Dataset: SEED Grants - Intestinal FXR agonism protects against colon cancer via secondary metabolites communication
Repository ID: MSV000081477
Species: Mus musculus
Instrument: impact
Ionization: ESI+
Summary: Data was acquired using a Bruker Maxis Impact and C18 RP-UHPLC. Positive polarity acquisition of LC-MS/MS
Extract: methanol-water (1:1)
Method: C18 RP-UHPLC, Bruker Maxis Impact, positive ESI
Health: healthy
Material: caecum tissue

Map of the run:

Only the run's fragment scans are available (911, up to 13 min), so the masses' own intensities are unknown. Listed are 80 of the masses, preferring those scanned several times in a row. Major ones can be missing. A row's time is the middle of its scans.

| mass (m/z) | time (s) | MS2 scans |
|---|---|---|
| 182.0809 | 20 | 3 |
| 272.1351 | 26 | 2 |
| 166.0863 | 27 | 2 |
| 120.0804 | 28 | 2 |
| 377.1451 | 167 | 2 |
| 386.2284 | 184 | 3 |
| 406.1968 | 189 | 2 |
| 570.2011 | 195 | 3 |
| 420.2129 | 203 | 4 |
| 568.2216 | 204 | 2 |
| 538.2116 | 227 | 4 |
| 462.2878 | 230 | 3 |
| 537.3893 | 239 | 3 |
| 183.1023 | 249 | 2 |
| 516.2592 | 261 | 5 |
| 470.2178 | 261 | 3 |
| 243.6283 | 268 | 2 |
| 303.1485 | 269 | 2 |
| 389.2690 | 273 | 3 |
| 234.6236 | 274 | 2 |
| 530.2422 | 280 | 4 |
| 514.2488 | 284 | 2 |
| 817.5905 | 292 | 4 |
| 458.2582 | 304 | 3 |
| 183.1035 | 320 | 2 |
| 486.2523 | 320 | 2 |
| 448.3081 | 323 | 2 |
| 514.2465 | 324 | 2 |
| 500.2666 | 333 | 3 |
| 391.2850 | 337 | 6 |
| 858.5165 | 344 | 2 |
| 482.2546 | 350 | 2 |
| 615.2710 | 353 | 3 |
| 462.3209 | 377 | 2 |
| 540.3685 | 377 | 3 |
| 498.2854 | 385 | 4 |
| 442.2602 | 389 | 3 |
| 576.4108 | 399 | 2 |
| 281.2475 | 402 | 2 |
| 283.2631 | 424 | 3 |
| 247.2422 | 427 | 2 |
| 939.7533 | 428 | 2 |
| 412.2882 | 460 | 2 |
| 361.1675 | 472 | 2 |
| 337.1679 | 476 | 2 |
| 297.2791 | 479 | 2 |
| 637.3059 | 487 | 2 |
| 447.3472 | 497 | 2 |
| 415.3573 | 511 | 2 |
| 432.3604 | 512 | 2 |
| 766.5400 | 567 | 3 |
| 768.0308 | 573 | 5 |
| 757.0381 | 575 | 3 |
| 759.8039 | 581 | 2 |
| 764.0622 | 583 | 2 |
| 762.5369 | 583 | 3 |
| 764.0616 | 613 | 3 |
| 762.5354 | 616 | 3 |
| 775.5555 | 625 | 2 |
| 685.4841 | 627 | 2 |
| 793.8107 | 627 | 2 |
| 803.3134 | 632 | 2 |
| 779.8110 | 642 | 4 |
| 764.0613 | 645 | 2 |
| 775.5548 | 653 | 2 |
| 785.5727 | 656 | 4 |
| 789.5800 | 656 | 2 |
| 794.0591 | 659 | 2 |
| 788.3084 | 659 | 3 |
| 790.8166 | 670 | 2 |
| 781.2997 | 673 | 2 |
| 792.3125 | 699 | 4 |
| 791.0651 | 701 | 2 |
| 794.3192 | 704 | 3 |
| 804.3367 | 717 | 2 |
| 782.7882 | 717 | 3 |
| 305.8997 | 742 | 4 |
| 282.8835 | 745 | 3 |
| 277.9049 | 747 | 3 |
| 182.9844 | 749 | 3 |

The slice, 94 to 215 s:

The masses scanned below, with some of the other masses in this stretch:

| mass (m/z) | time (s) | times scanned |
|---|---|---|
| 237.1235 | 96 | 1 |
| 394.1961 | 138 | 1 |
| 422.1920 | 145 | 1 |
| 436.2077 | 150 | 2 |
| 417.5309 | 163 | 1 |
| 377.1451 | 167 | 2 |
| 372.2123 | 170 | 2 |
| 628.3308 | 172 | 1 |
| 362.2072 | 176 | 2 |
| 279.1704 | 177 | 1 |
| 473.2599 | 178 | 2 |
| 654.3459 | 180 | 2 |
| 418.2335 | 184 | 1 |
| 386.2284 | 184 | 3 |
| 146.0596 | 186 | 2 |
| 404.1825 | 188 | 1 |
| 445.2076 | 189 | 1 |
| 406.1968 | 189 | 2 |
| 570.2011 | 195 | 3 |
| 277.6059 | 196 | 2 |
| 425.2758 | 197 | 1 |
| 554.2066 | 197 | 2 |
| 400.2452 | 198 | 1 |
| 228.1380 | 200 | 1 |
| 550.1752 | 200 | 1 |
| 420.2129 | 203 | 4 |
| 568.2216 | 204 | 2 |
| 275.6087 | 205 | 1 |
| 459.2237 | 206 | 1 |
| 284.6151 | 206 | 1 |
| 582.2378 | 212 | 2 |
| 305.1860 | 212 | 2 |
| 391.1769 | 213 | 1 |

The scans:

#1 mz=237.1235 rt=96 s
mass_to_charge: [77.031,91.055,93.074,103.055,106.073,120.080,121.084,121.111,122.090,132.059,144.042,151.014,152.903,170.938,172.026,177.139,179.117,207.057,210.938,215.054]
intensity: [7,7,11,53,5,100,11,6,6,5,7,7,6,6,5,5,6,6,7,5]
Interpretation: Ion C12H17N2O3+, likely [M+H]+ of C12H16N2O3; structure open. Confidence 0.91.
Peak formulas, by exact mass: 179.117 C10H15N2O+ loss of C2H2O2; 120.080 C8H10N+; 103.055 C8H7+; 91.055 C7H7+

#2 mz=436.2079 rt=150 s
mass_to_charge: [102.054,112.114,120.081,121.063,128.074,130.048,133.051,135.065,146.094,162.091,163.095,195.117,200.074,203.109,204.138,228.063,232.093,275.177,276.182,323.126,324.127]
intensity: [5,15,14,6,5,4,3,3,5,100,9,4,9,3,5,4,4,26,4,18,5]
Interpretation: Fragments with one fitting formula: 120.081 C8H10N+, 102.054 C4H8NO2+.

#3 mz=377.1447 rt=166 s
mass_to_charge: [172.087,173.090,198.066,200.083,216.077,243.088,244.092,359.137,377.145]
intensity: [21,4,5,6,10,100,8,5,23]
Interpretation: C17H20N4O6, seen as [M+H]+. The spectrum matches Riboflavin, Cc1cc2nc3c(=O)[nH]c(=O)nc-3n(CC(O)C(O)C(O)CO)c2cc1C (MSI level 2). Class: Pteridines and derivatives.
Peak formulas, by exact mass: 377.145 C17H21N4O6+ precursor; 359.137 C17H19N4O5+ loss of H2O; 198.066 C11H8N3O+; 172.087 C10H10N3+

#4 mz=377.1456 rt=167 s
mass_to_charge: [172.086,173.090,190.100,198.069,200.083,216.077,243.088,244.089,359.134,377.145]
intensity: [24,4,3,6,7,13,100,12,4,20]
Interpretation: [M+H]+ of C17H20N4O6. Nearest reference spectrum Riboflavin, Cc1cc2nc3c(=O)[nH]c(=O)nc-3n(CC(O)C(O)C(O)CO)c2cc1C; the fit is partial, so an isomer is as likely. (Organoheterocyclic compounds / Pteridines and derivatives).
Peak formulas, by exact mass: 377.145 C17H21N4O6+ precursor; 216.077 C11H10N3O2+; 172.086 C10H10N3+

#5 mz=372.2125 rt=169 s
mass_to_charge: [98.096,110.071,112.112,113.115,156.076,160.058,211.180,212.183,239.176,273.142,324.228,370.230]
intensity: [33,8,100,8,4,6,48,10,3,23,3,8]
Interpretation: Fragments with one fitting formula: 112.112 C7H14N+, 98.096 C6H12N+. Formula candidates: C17H30N3O6+ 0.23.

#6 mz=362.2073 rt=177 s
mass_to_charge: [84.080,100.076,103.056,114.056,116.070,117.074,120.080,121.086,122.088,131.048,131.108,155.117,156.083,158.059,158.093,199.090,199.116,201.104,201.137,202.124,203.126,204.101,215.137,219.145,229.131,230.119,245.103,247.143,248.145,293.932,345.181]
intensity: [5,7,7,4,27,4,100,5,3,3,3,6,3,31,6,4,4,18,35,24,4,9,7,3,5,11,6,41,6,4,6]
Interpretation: Tentatively Val-Phe-Pro, CC(C)C(N)C(=O)NC(Cc1ccccc1)C(=O)N1CCCC1C(=O)O or a related isomer (C19H27N3O4, [M+H]+). Confidence 0.52.
Peak formulas, by exact mass: 345.181 C19H25N2O4+ loss of NH3; 247.143 C14H19N2O2+; 230.119 C14H16NO2+; 204.101 C12H14NO2+; 158.059 C10H8NO+; 155.117 C8H15N2O+; 120.080 C8H10N+; 116.070 C5H10NO2+; 100.076 C5H10NO+; 84.080 C5H10N+
Chance of each structure for C19H27N3O4 [M+H]+: Val-Phe-Pro, CC(C)C(N)C(=O)NC(Cc1ccccc1)C(=O)N1CCCC1C(=O)O 0.07; Phe-Val-Pro, CC(C)C(NC(=O)C(N)Cc1ccccc1)C(=O)N1CCCC1C(=O)O 0.05; something else 0.88

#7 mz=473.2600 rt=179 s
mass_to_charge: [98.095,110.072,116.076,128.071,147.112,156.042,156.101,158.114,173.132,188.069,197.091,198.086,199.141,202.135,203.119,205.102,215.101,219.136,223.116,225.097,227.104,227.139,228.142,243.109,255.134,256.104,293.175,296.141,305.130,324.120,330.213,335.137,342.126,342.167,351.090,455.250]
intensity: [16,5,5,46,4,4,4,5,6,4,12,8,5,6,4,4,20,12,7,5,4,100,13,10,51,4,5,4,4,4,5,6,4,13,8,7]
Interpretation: Fragments with one fitting formula: 173.132 C13H17+, 128.071 C6H10NO2+, 98.095 C6H12N+.

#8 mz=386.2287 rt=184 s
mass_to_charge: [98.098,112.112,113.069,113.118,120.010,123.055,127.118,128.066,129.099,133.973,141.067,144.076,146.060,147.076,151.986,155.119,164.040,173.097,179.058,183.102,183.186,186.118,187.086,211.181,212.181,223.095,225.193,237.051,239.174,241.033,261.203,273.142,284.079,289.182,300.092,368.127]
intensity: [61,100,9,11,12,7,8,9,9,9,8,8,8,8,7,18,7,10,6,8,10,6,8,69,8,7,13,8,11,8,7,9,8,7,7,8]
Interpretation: Ion formula probably C18H32N3O6+. A better scan would help confirm this. Confidence 0.72.
Peak formulas, by exact mass: 239.174 C13H23N2O2+; 211.181 C12H23N2O+; 187.086 C11H11N2O+; 183.186 C11H23N2+; 183.102 C10H15O3+; 155.119 C8H15N2O+; 147.076 C5H11N2O3+; 146.060 C9H8NO+; 144.076 C5H10N3O2+; 141.067 C6H9N2O2+; 133.973 C2NO6+; 123.055 C6H7N2O+; 112.112 C7H14N+

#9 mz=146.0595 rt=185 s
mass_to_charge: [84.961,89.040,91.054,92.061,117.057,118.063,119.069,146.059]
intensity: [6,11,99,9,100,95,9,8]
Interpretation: Composition C9H8NO+; not identified further. Confidence 1.00. Class: Indoles and derivatives.
Peak formulas, by exact mass: 146.059 C9H8NO+ precursor; 91.054 C7H7+ loss of C2HNO; 89.040 C7H5+ loss of C2H3NO

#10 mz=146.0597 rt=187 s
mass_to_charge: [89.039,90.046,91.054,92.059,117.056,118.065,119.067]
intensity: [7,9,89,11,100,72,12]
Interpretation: Composition C9H8NO+; not identified further. Confidence 1.00.
Peak formulas, by exact mass: 118.065 C8H8N+ loss of CO; 91.054 C7H7+ loss of C2HNO; 89.039 C7H5+ loss of C2H3NO

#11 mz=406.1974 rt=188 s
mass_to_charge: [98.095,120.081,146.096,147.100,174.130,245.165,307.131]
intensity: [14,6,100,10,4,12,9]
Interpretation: Ion formula probably C20H28N3O6+. Confidence 0.62.
Peak formulas, by exact mass: 245.165 C15H21N2O+; 146.096 C10H12N+; 120.081 C8H10N+

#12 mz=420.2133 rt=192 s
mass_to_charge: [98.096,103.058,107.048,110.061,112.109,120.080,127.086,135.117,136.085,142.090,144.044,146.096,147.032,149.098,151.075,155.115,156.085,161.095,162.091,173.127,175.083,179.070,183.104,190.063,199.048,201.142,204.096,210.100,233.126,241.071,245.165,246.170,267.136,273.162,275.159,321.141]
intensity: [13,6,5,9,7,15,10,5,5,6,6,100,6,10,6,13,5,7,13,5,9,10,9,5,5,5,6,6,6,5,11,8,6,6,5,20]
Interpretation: Fragments with one fitting formula: 146.096 C10H12N+, 110.061 C6H8NO+, 98.096 C6H12N+.

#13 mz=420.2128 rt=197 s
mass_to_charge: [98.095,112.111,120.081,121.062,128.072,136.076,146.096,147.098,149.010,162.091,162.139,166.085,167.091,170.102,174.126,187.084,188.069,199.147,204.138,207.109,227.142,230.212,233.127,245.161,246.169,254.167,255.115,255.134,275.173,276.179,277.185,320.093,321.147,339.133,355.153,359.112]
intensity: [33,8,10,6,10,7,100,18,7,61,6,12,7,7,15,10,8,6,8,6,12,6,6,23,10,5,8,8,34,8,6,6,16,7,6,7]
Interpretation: Fragments with one fitting formula: 170.102 C6H12N5O+, 146.096 C10H12N+, 136.076 C8H10NO+, 120.081 C8H10N+, 112.111 C7H14N+, 98.095 C6H12N+. Formula candidates: C21H30N3O6+ 0.18.

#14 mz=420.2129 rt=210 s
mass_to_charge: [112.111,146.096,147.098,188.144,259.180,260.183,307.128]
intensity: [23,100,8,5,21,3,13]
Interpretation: Ion formula probably C21H30N3O6+. Confidence 0.52.
Peak formulas, by exact mass: 307.128 C15H19N2O5+; 259.180 C16H23N2O+; 188.144 C13H18N+; 146.096 C10H12N+; 112.111 C7H14N+

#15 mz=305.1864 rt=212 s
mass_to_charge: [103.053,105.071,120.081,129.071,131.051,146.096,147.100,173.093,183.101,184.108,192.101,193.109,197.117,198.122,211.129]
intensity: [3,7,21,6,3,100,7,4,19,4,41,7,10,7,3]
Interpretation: Ion C17H25N2O3+, likely [M+H]+ of C17H24N2O3; structure open. Confidence 0.90. Class: Carboxylic acids and derivatives.
Peak formulas, by exact mass: 197.117 C11H17O3+; 192.101 C11H14NO2+; 183.101 C10H15O3+; 146.096 C10H12N+; 120.081 C8H10N+
Chance of each structure for C17H24N2O3 [M+H]+: CC(NC(Cc1ccccc1)C(=O)O)C(=O)NC1CCCC1 (in silico) 0.18; something else 0.82

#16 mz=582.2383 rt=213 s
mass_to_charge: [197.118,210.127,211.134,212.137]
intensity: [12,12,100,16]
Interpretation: Ion formula probably C27H37N5NaO6S+. Another ion of the same compound would help confirm this. Confidence 0.53.
Peak formulas, by exact mass: 211.134 C12H19O3+; 197.118 C11H17O3+

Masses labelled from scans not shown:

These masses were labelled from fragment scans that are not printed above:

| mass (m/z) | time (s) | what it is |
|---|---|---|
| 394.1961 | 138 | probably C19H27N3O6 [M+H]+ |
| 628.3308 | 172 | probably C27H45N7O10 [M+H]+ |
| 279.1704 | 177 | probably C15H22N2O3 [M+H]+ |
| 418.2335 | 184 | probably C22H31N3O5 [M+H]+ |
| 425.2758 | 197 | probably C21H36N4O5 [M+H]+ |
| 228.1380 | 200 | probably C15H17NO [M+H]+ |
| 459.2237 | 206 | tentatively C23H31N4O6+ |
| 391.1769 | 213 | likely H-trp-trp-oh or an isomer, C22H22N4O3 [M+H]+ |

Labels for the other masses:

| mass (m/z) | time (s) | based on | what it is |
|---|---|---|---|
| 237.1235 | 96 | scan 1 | probably C12H16N2O3 [M+H]+ |
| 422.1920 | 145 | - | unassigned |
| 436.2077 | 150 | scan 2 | unassigned |
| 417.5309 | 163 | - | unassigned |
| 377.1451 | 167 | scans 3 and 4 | putatively Riboflavin, C17H20N4O6 [M+H]+ |
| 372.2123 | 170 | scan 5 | unassigned |
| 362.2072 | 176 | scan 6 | tentatively Val-Phe-Pro or an isomer, C19H27N3O4 [M+H]+ |
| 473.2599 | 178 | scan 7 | unassigned |
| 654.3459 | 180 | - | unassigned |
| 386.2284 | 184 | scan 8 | tentatively C18H32N3O6+ |
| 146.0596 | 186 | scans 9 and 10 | C9H8NO+ |
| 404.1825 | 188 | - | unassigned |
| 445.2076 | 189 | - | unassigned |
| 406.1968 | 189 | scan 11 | tentatively C20H28N3O6+ |
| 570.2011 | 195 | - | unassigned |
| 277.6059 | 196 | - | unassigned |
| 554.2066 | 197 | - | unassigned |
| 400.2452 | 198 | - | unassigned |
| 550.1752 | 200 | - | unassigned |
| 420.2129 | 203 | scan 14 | tentatively C21H30N3O6+ |
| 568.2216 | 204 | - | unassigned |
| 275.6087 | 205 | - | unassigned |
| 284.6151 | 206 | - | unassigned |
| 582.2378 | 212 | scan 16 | tentatively C27H37N5NaO6S+ |
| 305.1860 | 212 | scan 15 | probably C17H24N2O3 [M+H]+ |